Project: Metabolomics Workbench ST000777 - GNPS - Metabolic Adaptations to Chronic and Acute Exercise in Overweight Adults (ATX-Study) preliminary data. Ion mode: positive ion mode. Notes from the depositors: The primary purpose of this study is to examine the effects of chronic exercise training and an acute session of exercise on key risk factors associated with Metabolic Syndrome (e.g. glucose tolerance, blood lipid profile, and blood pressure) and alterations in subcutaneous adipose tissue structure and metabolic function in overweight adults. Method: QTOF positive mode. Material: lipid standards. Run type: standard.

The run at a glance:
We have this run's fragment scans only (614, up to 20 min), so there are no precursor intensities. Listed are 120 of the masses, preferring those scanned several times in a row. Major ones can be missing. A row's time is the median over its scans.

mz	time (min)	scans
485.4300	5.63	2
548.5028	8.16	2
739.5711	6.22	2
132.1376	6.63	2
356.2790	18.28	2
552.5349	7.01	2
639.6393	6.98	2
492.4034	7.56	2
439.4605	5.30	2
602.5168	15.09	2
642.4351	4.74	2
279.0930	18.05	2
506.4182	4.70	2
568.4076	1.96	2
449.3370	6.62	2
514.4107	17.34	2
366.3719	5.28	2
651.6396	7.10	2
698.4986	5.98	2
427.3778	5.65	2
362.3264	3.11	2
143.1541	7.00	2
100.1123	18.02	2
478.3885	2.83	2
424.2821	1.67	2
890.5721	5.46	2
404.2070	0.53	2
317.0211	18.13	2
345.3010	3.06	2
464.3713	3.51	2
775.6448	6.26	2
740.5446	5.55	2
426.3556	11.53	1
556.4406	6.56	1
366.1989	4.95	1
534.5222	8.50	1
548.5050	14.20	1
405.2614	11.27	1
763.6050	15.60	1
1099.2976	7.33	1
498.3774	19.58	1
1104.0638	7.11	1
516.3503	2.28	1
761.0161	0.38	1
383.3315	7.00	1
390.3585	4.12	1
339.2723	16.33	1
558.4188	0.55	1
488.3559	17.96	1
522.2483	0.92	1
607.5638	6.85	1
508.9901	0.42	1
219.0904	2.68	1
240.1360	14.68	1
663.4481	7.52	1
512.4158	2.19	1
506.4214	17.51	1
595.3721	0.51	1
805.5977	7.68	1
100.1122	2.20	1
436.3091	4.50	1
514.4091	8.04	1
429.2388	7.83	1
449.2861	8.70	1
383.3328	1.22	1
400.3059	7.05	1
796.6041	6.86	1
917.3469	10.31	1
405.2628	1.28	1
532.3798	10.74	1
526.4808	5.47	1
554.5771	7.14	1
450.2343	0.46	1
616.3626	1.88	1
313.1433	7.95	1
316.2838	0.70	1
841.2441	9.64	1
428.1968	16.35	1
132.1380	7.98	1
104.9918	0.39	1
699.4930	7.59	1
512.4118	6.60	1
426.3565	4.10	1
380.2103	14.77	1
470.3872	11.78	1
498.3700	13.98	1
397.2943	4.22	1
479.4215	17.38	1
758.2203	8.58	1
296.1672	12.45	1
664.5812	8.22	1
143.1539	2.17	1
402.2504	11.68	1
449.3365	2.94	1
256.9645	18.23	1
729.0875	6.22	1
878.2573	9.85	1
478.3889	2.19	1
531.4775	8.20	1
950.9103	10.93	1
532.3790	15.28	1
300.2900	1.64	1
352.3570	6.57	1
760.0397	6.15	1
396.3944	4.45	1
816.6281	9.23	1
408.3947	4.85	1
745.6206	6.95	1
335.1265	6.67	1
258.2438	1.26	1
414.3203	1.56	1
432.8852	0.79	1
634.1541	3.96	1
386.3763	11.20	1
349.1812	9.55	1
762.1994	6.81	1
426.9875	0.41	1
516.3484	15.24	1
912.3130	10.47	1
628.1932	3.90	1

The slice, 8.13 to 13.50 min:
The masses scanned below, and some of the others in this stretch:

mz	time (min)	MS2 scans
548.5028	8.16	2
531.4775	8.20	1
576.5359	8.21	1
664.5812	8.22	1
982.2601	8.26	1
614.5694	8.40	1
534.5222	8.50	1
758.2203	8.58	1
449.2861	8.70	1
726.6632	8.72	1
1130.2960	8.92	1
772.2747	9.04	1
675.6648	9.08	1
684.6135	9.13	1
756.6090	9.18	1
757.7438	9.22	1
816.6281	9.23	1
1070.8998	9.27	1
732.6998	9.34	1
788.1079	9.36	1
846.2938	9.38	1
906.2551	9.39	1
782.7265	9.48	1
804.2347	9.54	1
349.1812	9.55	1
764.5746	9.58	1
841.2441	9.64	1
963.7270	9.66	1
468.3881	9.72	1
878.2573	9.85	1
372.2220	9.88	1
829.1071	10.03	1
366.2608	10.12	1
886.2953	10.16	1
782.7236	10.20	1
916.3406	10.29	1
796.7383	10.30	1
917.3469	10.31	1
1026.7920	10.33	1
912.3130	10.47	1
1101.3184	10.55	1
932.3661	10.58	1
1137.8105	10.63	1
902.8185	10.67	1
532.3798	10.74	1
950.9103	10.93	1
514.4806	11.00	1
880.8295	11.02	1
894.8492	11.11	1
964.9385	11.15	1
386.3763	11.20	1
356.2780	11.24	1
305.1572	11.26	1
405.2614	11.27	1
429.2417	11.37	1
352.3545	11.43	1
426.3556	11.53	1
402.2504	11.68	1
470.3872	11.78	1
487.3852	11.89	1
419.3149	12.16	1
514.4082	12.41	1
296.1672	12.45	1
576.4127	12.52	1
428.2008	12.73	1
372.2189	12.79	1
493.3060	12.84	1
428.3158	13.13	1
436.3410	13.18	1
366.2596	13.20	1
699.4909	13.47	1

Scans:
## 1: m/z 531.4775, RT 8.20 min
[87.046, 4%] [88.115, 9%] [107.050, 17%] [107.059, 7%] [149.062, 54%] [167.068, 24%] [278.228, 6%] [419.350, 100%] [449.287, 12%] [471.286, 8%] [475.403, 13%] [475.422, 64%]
Composition C35H63O3+; not identified further. A better scan would help confirm this.

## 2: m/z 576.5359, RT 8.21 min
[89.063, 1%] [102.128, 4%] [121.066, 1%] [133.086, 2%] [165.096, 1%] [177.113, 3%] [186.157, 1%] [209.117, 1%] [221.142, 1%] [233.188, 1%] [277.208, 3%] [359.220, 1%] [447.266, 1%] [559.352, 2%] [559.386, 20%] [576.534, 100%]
By mass alone: 121.066 C8H9O+, 102.128 C6H16N+.

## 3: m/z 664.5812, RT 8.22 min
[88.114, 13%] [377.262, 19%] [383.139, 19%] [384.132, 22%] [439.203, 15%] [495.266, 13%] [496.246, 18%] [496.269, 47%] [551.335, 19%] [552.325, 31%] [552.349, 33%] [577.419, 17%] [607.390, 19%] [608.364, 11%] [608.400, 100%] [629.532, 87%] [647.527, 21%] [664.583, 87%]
Ion formula probably C41H78NO5+. A better scan would help confirm this.

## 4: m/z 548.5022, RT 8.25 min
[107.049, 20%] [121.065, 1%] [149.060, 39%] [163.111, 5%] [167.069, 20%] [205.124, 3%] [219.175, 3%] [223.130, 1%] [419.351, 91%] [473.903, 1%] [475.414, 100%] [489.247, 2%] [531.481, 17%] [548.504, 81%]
[M+NH4]+ of C35H62O3; probably Irganox 1076, CCCCCCCCCCCCCCCCCCOC(=O)CCc1cc(C(C)(C)C)c(O)c(C(C)(C)C)c1 or a near isomer. Estimated probability 0.87.
Candidates for C35H62O3 [M+NH4]+, with the chance of each:
Irganox 1076, CCCCCCCCCCCCCCCCCCOC(=O)CCc1cc(C(C)(C)C)c(O)c(C(C)(C)C)c1, p=0.43
octadecyl 3-(2,3-ditert-butyl-4-hydroxyphenyl)propanoate, CCCCCCCCCCCCCCCCCCOC(=O)CCc1ccc(O)c(C(C)(C)C)c1C(C)(C)C, p=0.03
none of these, p=0.54
Peaks:
107.049: C7H7O+
149.060: C9H9O2+
163.111: C11H15O+
167.069: C9H11O3+
419.351: C27H47O3+
475.414: C31H55O3+ (loss of C4H11N)
531.481: C35H63O3+ (loss of NH3)
548.504: precursor

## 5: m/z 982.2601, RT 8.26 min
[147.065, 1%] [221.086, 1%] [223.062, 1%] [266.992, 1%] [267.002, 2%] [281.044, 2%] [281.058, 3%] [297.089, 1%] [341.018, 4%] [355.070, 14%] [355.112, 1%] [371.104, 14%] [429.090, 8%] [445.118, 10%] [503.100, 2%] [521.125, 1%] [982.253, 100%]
Reads as siloxane background ion. Estimated probability 0.95.

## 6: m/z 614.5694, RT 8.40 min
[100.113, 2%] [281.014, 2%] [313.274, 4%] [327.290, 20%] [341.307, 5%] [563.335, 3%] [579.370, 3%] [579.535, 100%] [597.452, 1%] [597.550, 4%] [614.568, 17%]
Ion formula probably C37H76NO5+.
Peaks:
313.274: C19H37O3+
327.290: C20H39O3+
341.307: C21H41O3+
579.535: C37H71O4+ (loss of H2O + NH3)
614.568: precursor

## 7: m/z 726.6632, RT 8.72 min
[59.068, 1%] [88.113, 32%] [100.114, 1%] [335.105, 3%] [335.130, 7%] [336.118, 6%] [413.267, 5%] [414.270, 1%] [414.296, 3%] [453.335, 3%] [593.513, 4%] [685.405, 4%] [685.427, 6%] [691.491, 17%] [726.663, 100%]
Ion formula probably C44H88NO6+. A better scan would help confirm this.

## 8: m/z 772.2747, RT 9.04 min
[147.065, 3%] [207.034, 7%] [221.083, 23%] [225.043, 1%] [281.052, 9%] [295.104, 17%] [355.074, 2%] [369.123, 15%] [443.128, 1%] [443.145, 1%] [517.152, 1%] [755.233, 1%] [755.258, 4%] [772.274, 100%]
Reads as siloxane background ion. Estimated probability 0.95.

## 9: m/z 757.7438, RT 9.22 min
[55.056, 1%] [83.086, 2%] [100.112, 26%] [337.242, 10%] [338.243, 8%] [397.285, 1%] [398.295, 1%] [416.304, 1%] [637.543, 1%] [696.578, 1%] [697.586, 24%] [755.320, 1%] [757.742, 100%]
By mass alone: 100.112 C6H14N+, 83.086 C6H11+.

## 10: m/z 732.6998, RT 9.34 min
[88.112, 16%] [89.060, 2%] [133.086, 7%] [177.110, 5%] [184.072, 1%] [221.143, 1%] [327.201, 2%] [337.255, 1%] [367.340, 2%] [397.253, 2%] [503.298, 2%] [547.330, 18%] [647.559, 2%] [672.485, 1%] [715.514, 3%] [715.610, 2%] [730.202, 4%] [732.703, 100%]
By mass alone: 89.060 C4H9O2+, 88.112 C5H14N+.

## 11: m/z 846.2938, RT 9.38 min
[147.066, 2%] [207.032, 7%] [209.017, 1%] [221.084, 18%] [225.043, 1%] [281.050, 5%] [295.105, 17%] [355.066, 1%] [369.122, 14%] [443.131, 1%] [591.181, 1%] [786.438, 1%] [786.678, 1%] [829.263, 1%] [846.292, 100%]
Reads as siloxane background ion. Estimated probability 0.95.

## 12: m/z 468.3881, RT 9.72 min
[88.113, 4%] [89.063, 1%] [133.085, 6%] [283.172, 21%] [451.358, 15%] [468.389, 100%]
Ion formula probably C24H54NO7+. The call may need more than this one scan.

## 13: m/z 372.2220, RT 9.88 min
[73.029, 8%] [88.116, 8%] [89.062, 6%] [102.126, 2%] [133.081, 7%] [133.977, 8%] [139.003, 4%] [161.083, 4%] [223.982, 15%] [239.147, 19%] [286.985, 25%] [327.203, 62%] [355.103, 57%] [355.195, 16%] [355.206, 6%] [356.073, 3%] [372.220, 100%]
Losses from the precursor: NH3 to 355.195, CH3NO to 327.203. By mass alone: 73.029 C3H5O2+.

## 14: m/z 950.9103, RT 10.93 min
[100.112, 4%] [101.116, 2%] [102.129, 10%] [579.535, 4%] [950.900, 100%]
Ion formula probably C60H120NO6+. A better scan would help confirm this.

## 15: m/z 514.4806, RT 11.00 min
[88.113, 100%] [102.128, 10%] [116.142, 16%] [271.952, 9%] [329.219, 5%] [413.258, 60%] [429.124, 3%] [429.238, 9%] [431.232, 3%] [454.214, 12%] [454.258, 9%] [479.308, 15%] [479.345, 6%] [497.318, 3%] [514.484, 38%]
By mass alone: 102.128 C6H16N+, 88.113 C5H14N+.

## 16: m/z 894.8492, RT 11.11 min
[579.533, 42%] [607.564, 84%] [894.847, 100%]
Ion C56H112NO6+, likely [M+NH4]+ of C56H108O6; structure open. Estimated probability 0.99.
Peaks:
579.533: C37H71O4+
607.564: C39H75O4+
894.847: precursor

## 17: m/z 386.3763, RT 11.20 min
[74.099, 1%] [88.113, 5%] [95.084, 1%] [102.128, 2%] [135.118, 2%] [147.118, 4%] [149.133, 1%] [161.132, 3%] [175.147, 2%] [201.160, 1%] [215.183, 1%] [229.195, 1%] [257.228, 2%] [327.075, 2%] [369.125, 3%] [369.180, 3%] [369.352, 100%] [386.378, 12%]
Composition C27H48N+; not identified further. Estimated probability 1.00. Class: Steroids and steroid derivatives.
Peaks:
88.113: C5H14N+
147.118: C11H15+
369.352: C27H45+ (loss of NH3)
386.378: precursor

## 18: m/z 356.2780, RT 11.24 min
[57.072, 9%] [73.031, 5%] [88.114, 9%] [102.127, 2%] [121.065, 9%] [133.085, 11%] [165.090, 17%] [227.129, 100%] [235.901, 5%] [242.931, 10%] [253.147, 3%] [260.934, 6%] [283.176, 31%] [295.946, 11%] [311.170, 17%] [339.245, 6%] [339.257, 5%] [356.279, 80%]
[M+NH4]+ of C20H34O4; a weak lead is CC(C)(C)CC(C)(C)c1ccc(OCCOCCOCCO)cc1 or something close to it. Estimated probability 0.52.
Candidates for C20H34O4 [M+NH4]+, with the chance of each:
CC(C)(C)CC(C)(C)c1ccc(OCCOCCOCCO)cc1, p=0.40
none of these, p=0.60
Peaks:
121.065: C8H9O+
227.129: C12H19O4+
356.279: precursor

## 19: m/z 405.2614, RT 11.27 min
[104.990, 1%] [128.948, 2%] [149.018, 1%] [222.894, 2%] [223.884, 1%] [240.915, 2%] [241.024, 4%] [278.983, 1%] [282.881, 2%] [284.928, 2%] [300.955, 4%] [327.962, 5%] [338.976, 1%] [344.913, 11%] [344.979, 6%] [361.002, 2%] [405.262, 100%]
Ion formula probably C22H38NaO5+. This ion alone may not settle the call.

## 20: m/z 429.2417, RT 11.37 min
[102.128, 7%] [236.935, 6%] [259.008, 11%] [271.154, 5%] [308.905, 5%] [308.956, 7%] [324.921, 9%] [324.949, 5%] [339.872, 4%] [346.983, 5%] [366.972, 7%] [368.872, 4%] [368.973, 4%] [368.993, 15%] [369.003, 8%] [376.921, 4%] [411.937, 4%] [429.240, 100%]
By mass alone: 102.128 C6H16N+.

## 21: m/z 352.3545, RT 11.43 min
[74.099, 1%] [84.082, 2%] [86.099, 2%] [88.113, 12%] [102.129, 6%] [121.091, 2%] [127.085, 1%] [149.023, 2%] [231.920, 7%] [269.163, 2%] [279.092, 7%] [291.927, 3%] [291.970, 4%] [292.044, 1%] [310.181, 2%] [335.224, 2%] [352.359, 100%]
By mass alone: 102.129 C6H16N+, 88.113 C5H14N+.

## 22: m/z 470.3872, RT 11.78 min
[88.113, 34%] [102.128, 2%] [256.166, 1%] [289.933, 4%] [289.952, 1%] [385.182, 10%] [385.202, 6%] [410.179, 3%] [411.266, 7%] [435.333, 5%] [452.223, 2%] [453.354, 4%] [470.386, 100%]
By mass alone: 102.128 C6H16N+, 88.113 C5H14N+.

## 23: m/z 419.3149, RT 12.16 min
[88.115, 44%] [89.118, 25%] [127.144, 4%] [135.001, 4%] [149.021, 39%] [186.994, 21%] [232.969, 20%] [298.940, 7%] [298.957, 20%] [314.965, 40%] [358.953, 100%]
Ion formula probably C26H43O4+. The call may need more than this one scan.

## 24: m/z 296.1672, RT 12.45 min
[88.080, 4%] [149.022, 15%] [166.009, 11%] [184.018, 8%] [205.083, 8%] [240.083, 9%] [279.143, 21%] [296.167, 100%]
Losses from the precursor: NH3 to 279.143.

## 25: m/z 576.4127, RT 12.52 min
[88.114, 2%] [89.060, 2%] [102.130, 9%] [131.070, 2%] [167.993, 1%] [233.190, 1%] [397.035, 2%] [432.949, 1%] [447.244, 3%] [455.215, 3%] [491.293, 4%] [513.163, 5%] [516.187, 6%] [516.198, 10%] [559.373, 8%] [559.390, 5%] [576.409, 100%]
Losses from the precursor: NH3 to 559.390. By mass alone: 89.060 C4H9O2+. Possible markers: 89.060 (polyethylene glycol unit).

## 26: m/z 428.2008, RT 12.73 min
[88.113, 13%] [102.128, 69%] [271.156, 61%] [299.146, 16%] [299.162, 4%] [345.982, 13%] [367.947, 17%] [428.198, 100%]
By mass alone: 102.128 C6H16N+, 88.113 C5H14N+.

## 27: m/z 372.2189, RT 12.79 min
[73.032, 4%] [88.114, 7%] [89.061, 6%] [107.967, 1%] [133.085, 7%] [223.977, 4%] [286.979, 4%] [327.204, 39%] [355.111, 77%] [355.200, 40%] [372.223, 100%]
Ion formula probably C15H34NO9+. A better scan would help confirm this.

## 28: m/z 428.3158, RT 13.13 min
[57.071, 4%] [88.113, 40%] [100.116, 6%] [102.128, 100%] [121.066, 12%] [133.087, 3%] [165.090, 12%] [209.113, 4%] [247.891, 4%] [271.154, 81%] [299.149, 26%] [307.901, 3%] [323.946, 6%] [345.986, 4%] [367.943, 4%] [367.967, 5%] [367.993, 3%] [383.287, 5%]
By mass alone: 121.066 C8H9O+, 102.128 C6H16N+, 88.113 C5H14N+.

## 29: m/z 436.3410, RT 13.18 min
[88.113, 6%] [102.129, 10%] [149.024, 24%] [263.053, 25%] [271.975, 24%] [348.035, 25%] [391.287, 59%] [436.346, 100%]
Losses from the precursor: C2H7N to 391.287. By mass alone: 102.129 C6H16N+, 88.113 C5H14N+.

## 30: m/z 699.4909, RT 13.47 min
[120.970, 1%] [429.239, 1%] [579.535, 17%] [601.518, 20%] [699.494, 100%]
Ion C37H73NaO8P+, likely [M+Na]+ of C37H73O8P; structure open. Estimated probability 0.80. Class: Glycerophospholipids.
Peaks:
429.239: C20H39NaO6P+
579.535: C35H72NaO4+
601.518: C37H70NaO4+ (loss of H3PO4)
699.494: precursor

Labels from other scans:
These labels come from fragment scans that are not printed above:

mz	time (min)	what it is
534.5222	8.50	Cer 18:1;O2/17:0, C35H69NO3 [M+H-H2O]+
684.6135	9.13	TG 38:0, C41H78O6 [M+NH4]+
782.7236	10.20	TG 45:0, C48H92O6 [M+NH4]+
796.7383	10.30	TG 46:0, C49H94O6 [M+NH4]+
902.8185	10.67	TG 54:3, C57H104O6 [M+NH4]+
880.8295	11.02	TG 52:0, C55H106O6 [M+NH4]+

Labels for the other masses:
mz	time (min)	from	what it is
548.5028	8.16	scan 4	likely Irganox 1076 or an isomer, C35H62O3 [M+NH4]+, usually a lab contaminant
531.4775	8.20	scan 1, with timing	probably [M+H]+ of the molecule that gives 548.5028 (likely Irganox 1076 or an isomer), usually a lab contaminant
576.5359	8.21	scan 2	unassigned
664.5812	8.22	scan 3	tentatively C41H78NO5+
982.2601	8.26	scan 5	probably a siloxane background ion
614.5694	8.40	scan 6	tentatively C37H76NO5+
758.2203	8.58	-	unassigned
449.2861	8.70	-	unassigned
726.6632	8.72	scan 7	tentatively C44H88NO6+
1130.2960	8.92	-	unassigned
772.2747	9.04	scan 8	probably a siloxane background ion
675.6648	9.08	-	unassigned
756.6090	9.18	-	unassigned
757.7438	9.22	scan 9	unassigned
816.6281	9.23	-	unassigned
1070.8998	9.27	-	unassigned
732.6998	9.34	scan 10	unassigned
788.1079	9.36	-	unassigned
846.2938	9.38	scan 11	probably a siloxane background ion
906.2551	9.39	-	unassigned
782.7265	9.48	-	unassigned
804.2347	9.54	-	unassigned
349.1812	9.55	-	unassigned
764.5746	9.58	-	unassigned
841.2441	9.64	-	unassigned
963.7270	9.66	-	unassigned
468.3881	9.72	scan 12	tentatively C24H54NO7+
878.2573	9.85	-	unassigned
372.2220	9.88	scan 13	unassigned
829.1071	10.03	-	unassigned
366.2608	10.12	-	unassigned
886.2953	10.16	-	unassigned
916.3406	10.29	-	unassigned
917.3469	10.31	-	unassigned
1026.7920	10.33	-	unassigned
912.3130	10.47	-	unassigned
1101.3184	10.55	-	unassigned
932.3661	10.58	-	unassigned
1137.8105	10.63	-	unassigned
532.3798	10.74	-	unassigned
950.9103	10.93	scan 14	tentatively C60H120NO6+
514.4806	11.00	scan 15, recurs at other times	unassigned (perhaps background, or a peak's tail)
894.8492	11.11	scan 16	probably C56H108O6 [M+NH4]+
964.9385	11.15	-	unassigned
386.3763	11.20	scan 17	C27H48N+
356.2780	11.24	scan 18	tentatively CC(C)(C)CC(C)(C)c1ccc(OCCOCCOCCO)cc1 or an isomer, C20H34O4 [M+NH4]+, usually a lab contaminant
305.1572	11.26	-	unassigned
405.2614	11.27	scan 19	tentatively C22H38NaO5+
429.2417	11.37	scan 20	unassigned
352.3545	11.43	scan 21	unassigned
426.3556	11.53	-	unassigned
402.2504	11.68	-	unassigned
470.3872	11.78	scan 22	unassigned
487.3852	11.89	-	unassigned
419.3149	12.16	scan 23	tentatively C26H43O4+
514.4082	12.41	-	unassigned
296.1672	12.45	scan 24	unassigned
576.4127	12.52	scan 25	unassigned
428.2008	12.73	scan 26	unassigned
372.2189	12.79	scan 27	tentatively C15H34NO9+
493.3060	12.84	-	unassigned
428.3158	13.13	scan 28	unassigned
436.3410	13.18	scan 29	unassigned
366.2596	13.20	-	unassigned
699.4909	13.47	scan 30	probably C37H73O8P [M+Na]+

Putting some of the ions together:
- At 8.16 min, 2 masses probably come from one molecule, likely Irganox 1076 or an isomer (C35H62O3), usually a lab contaminant: 548.5028 [M+NH4]+ and 531.4775 [M+H]+.